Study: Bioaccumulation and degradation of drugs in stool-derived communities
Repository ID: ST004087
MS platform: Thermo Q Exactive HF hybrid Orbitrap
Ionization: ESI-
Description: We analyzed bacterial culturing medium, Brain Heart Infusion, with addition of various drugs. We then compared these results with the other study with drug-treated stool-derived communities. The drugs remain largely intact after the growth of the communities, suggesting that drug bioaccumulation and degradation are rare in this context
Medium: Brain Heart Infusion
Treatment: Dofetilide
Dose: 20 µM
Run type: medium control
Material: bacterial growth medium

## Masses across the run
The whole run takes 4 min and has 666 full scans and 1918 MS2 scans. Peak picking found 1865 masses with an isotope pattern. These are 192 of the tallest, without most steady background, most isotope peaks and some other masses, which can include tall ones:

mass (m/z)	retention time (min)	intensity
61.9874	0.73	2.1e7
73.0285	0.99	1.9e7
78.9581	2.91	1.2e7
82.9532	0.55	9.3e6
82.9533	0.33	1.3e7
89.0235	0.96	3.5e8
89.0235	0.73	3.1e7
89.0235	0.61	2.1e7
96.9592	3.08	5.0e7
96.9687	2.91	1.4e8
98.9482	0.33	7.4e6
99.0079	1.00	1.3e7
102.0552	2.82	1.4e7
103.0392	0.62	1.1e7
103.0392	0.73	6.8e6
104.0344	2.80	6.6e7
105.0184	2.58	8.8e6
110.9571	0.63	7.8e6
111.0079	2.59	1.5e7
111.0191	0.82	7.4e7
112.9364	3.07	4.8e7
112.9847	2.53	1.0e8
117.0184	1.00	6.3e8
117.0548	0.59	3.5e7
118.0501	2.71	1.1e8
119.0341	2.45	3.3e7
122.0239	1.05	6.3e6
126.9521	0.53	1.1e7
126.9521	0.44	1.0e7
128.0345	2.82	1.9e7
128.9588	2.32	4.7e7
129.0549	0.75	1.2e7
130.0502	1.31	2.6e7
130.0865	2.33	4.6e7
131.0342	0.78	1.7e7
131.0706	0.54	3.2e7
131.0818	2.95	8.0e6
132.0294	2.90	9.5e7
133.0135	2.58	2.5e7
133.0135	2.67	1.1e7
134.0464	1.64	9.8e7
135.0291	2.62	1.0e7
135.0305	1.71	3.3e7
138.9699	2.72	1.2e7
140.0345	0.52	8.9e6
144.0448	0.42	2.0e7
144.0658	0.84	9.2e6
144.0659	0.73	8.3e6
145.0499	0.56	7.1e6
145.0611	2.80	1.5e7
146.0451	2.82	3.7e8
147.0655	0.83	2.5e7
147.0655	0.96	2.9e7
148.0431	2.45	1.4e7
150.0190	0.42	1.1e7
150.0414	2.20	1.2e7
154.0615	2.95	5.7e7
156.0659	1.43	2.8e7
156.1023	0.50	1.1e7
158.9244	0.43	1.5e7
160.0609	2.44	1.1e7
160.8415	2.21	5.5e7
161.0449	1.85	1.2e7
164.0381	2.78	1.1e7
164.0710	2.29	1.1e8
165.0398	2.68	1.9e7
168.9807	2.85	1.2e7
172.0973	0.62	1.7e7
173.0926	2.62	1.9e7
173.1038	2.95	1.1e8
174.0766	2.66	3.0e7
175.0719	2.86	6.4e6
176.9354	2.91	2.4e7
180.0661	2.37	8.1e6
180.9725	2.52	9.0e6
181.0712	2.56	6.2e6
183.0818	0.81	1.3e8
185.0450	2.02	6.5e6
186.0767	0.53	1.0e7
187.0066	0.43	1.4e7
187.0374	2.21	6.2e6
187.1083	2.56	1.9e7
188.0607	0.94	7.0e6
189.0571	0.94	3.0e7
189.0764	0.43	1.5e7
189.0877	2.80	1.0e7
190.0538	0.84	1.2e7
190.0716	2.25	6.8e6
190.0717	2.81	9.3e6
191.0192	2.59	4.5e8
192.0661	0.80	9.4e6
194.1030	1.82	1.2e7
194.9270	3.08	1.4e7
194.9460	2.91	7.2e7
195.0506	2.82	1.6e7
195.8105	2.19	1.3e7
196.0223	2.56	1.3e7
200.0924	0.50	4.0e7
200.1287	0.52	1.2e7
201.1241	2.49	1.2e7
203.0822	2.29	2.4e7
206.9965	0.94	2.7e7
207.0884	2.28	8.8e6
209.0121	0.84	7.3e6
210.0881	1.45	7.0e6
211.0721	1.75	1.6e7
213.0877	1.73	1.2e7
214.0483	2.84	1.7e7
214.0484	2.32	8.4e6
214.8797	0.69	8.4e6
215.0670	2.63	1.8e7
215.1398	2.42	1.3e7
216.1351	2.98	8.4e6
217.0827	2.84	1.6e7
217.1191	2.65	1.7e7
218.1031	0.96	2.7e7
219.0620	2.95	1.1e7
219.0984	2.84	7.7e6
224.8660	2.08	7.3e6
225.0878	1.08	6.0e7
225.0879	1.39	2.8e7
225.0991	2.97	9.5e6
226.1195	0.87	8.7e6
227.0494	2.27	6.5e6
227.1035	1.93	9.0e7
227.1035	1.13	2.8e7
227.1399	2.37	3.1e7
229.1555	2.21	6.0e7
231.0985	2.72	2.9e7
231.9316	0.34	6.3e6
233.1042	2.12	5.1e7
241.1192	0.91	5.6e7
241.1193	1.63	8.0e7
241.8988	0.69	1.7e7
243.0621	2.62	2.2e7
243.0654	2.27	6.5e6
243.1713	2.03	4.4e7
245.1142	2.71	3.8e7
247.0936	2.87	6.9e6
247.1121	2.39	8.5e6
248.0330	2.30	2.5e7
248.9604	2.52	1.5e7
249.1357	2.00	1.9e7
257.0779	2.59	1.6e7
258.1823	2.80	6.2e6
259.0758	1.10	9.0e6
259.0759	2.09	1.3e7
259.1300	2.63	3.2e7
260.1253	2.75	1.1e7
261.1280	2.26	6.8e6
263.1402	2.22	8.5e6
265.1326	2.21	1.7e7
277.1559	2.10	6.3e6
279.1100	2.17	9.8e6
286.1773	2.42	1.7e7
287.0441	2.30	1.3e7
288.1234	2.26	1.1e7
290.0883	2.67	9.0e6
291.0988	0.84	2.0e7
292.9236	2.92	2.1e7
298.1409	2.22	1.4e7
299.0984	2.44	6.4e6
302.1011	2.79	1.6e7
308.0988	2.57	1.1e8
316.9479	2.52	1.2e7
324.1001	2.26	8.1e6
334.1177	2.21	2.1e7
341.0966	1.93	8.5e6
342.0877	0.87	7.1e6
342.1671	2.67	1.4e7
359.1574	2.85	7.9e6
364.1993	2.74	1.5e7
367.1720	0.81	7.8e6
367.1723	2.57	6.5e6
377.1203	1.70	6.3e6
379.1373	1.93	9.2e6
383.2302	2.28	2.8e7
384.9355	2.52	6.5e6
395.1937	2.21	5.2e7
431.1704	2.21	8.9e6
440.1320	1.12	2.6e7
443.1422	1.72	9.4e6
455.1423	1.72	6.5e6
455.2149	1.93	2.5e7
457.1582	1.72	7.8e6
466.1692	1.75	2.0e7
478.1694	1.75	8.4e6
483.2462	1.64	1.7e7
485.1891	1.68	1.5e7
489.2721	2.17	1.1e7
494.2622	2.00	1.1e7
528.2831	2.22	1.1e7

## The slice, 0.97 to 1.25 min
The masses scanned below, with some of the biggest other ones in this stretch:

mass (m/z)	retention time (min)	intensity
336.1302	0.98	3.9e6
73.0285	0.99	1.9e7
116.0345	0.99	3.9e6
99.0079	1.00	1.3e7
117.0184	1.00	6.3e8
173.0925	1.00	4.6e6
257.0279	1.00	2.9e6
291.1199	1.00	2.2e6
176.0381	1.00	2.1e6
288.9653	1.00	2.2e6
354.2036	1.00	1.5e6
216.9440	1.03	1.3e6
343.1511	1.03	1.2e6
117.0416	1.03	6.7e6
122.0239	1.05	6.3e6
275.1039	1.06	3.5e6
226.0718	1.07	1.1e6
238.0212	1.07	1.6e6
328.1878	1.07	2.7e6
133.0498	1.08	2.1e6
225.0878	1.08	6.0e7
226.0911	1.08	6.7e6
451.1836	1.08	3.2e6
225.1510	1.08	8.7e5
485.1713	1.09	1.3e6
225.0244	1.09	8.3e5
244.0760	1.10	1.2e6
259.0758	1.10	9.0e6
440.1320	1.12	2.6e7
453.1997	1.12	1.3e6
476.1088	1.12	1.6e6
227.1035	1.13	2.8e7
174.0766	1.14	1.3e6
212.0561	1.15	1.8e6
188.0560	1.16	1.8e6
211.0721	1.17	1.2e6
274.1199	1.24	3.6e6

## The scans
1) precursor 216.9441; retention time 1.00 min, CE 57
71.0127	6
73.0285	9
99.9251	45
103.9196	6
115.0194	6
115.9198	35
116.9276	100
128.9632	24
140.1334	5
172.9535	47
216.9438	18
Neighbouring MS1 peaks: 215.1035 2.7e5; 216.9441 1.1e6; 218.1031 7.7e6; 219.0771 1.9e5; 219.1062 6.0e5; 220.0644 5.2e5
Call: Likely inorganic or metal-containing ion.

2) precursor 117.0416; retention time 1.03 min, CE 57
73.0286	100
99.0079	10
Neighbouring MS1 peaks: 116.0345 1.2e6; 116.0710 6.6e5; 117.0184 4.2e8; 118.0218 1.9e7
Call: Tentative composition C2H5N4O2-. A better scan would help confirm this. The spectrum may be mixed.
Candidates for C2H6N4O2 [M-H]-, with the chance of each:
- Biurea, NC(=O)NNC(N)=O 18%
- not listed 82%

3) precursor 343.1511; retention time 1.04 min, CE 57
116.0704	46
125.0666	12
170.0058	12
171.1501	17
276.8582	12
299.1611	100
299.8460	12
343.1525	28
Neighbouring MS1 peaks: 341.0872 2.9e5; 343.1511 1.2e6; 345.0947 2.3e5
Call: Tentative composition C15H23N2O7-.
Peak assignments:
- 116.0704 C5H10NO2-
- 171.1501 C9H19N2O-
- 299.1611 C14H23N2O5- (CO2 lost)
- 343.1525 C15H23N2O7- precursor

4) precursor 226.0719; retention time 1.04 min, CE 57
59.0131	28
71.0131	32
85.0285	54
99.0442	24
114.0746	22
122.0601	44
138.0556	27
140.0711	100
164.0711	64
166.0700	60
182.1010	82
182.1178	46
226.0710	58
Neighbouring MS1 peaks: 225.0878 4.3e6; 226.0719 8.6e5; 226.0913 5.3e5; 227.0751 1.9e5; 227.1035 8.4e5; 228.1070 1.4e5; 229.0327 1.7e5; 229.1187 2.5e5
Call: Tentative composition C10H12NO5-.
Peak assignments:
- 59.0131 C2H3O2-
- 71.0131 C3H3O2-
- 85.0285 C4H5O2-
- 99.0442 C5H7O2-
- 122.0601 C7H8NO-
- 138.0556 C7H8NO2- (C3H4O3 lost)
- 140.0711 C7H10NO2- (C3H2O3 lost)
- 164.0711 C9H10NO2- (CH2O3 lost)
- 226.0710 C10H12NO5- precursor

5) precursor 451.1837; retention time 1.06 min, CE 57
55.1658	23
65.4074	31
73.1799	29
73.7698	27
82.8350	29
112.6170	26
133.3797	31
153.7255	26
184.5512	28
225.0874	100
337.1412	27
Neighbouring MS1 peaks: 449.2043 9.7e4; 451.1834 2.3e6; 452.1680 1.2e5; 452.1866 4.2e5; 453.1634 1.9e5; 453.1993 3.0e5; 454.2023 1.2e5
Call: The ion is C20H27N4O8-. This ion alone may not settle the call. Some main peaks are unassigned, so the spectrum may be mixed.

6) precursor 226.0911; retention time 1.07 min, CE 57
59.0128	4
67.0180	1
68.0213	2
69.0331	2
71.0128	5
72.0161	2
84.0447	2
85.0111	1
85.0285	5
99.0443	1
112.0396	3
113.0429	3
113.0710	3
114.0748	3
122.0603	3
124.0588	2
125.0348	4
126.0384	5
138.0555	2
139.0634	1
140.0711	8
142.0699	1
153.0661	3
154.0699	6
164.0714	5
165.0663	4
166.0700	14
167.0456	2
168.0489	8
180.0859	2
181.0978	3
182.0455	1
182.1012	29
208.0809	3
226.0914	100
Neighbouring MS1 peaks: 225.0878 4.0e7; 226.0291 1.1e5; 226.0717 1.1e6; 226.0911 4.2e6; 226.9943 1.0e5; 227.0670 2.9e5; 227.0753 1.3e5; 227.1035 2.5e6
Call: The ion is C10H13N2O4-. The selected precursor is its M+1 isotope peak.

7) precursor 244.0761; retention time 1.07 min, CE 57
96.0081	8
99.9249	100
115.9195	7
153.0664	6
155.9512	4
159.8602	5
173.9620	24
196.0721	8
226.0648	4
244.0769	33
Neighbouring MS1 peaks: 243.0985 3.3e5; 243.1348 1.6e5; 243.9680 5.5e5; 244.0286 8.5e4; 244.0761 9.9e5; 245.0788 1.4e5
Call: C9H14N3O3S-; most likely C9H15N3O3S as [M-H]-. No structure assigned. Some main peaks are unassigned, so the spectrum may be mixed.

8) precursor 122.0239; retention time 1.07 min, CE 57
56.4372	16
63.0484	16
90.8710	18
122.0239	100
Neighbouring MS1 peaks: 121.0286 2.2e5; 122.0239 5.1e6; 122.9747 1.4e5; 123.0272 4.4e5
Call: Tentative composition C6H4NO2-. A better scan would help confirm this.

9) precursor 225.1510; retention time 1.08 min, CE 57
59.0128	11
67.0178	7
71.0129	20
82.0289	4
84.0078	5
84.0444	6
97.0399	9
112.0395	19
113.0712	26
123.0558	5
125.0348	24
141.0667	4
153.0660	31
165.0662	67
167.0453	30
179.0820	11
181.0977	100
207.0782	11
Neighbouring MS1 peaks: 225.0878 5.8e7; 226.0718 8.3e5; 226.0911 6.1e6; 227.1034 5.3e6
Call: No confident formula. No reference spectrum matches. The spectrum may be mixed.

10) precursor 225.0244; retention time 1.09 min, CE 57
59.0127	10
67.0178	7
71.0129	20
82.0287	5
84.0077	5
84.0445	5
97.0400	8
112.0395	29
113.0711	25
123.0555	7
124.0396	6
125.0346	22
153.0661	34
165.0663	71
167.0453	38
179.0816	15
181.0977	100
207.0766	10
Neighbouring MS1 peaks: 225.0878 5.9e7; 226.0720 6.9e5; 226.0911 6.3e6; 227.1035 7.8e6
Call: No confident formula. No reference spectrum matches. The spectrum may be mixed.

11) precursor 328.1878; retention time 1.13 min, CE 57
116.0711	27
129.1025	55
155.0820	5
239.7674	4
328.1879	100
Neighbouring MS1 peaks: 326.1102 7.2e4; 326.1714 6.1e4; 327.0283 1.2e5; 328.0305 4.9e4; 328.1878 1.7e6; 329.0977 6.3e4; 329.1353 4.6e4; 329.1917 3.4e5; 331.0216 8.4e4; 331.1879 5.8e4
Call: The ion is C15H26N3O5-.
Peak assignments:
- 116.0711 C5H10NO2-
- 129.1025 C6H13N2O-
- 155.0820 C7H11N2O2-
- 328.1879 C15H26N3O5- precursor

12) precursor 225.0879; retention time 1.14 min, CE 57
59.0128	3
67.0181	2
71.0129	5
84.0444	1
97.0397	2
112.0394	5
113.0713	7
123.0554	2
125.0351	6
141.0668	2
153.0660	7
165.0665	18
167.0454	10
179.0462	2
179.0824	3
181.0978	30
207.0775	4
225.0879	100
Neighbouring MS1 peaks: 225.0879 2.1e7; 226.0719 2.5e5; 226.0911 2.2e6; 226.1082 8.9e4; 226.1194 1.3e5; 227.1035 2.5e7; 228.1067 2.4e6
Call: The ion is C10H13N2O4-. Class: Carboxylic acids and derivatives.
Peak assignments:
- 59.0128 C2H3O2-
- 67.0181 C4H3O-
- 71.0129 C3H3O2-
- 84.0444 C4H6NO-
- 97.0397 C4H5N2O-
- 112.0394 C5H6NO2-
- 113.0713 C5H9N2O-
- 123.0554 C6H7N2O-
- 125.0351 C5H5N2O2-
- 141.0668 C6H9N2O2- (C4H4O2 lost)
- 153.0660 C7H9N2O2- (C3H4O2 lost)
- 165.0665 C8H9N2O2- (C2H4O2 lost)
- 167.0454 C7H7N2O3- (C3H6O lost)
- 179.0462 C8H7N2O3- (C2H6O lost)
- 179.0824 C9H11N2O2- (CH2O2 lost)
- 181.0978 C9H13N2O2- (CO2 lost)
- 207.0775 C10H11N2O3- (H2O lost)
- 225.0879 C10H13N2O4- precursor

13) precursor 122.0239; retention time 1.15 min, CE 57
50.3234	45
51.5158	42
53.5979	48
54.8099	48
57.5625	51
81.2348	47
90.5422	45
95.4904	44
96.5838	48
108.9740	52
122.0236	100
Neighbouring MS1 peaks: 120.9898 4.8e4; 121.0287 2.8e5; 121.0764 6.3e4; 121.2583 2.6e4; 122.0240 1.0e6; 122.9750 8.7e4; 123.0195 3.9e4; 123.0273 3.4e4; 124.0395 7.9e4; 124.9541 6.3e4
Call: Tentative composition C6H4NO2-. A better scan would help confirm this. Some main peaks are unassigned, so the spectrum may be mixed.

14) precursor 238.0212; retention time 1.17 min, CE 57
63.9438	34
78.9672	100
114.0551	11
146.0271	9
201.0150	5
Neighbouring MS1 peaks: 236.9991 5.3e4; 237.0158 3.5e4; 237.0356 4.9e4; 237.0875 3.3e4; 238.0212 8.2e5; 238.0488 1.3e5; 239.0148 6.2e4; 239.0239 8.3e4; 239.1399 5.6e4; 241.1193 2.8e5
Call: C7H12NO4S2-; most likely C7H13NO4S2 as [M-H]-. No structure assigned.
Candidates for C7H13NO4S2 [M-H]-, with the chance of each:
- CSSCC(NC(=O)C(C)O)C(=O)O (in silico) 8%
- CSSCC(NC(C)C(=O)O)C(=O)O (in silico) 7%
- not listed 85%
Peak assignments:
- 78.9672 CH3S2-
- 114.0551 C5H8NO2-
- 146.0271 C5H8NO2S- (C2H4O2S lost)

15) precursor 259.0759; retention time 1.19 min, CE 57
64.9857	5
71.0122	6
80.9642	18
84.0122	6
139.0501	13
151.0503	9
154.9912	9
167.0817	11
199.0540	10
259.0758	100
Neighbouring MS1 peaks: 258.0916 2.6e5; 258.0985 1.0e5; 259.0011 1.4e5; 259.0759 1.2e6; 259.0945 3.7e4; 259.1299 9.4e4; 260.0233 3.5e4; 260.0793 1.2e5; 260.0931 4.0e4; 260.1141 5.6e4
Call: The ion is C10H15N2O4S-.
Peak assignments:
- 71.0122 C3H3O2-
- 80.9642 HO3S-
- 139.0501 C6H7N2O2-
- 151.0503 C7H7N2O2-
- 154.9912 C5H3N2O2S-
- 167.0817 C8H11N2O2- (C2H4O2S lost)
- 199.0540 C8H11N2O2S- (C2H4O2 lost)
- 259.0758 C10H15N2O4S- precursor

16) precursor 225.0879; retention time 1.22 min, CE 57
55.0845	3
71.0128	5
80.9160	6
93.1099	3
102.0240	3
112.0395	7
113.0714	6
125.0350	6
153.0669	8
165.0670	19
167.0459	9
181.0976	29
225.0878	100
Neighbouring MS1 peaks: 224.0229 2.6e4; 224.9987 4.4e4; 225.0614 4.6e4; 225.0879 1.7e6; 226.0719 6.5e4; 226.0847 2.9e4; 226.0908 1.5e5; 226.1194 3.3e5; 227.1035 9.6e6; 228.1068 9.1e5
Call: The ion is C10H13N2O4-.
Peak assignments:
- 71.0128 C3H3O2-
- 112.0395 C5H6NO2-
- 113.0714 C5H9N2O-
- 125.0350 C5H5N2O2-
- 153.0669 C7H9N2O2- (C3H4O2 lost)
- 165.0670 C8H9N2O2- (C2H4O2 lost)
- 167.0459 C7H7N2O3- (C3H6O lost)
- 181.0976 C9H13N2O2- (CO2 lost)
- 225.0878 C10H13N2O4- precursor

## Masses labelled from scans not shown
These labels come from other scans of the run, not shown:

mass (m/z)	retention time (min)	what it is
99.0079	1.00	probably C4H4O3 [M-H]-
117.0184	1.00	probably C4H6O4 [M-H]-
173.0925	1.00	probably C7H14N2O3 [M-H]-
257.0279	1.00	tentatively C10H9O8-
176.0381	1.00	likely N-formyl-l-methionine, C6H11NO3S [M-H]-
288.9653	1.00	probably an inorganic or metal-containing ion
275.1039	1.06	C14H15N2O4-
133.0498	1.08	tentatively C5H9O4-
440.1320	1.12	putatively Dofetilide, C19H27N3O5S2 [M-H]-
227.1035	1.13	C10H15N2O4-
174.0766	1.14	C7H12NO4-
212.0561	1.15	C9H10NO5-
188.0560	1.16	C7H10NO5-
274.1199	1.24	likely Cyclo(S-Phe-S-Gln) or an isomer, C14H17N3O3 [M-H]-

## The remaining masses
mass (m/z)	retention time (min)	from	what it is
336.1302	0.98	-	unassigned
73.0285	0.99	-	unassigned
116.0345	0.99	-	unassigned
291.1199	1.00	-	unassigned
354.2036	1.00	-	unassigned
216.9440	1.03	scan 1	probably an inorganic or metal-containing ion
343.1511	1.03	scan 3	tentatively C15H23N2O7-
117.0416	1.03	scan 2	tentatively C2H5N4O2- (the spectrum may be mixed)
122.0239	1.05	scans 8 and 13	tentatively C6H4NO2-
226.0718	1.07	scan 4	tentatively C10H12NO5-
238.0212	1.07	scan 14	probably C7H13NO4S2 [M-H]-
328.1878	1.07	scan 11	C15H26N3O5-
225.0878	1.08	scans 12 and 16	C10H13N2O4-
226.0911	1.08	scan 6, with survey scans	probably an isotope peak of 225.0878
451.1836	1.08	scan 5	probably C20H27N4O8- (the spectrum may be mixed)
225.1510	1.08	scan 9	unassigned
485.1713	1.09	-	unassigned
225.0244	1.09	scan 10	unassigned
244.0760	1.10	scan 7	probably C9H15N3O3S [M-H]- (the spectrum may be mixed)
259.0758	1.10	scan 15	C10H15N2O4S-
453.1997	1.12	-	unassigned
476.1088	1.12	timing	probably [M+Cl]- of the molecule that gives 440.1320 (putatively Dofetilide)
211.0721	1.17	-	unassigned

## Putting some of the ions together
- At 1.12 min, 2 masses probably come from one molecule, putatively Dofetilide (C19H27N3O5S2): 440.1320 [M-H]- and 476.1088 [M+Cl]-.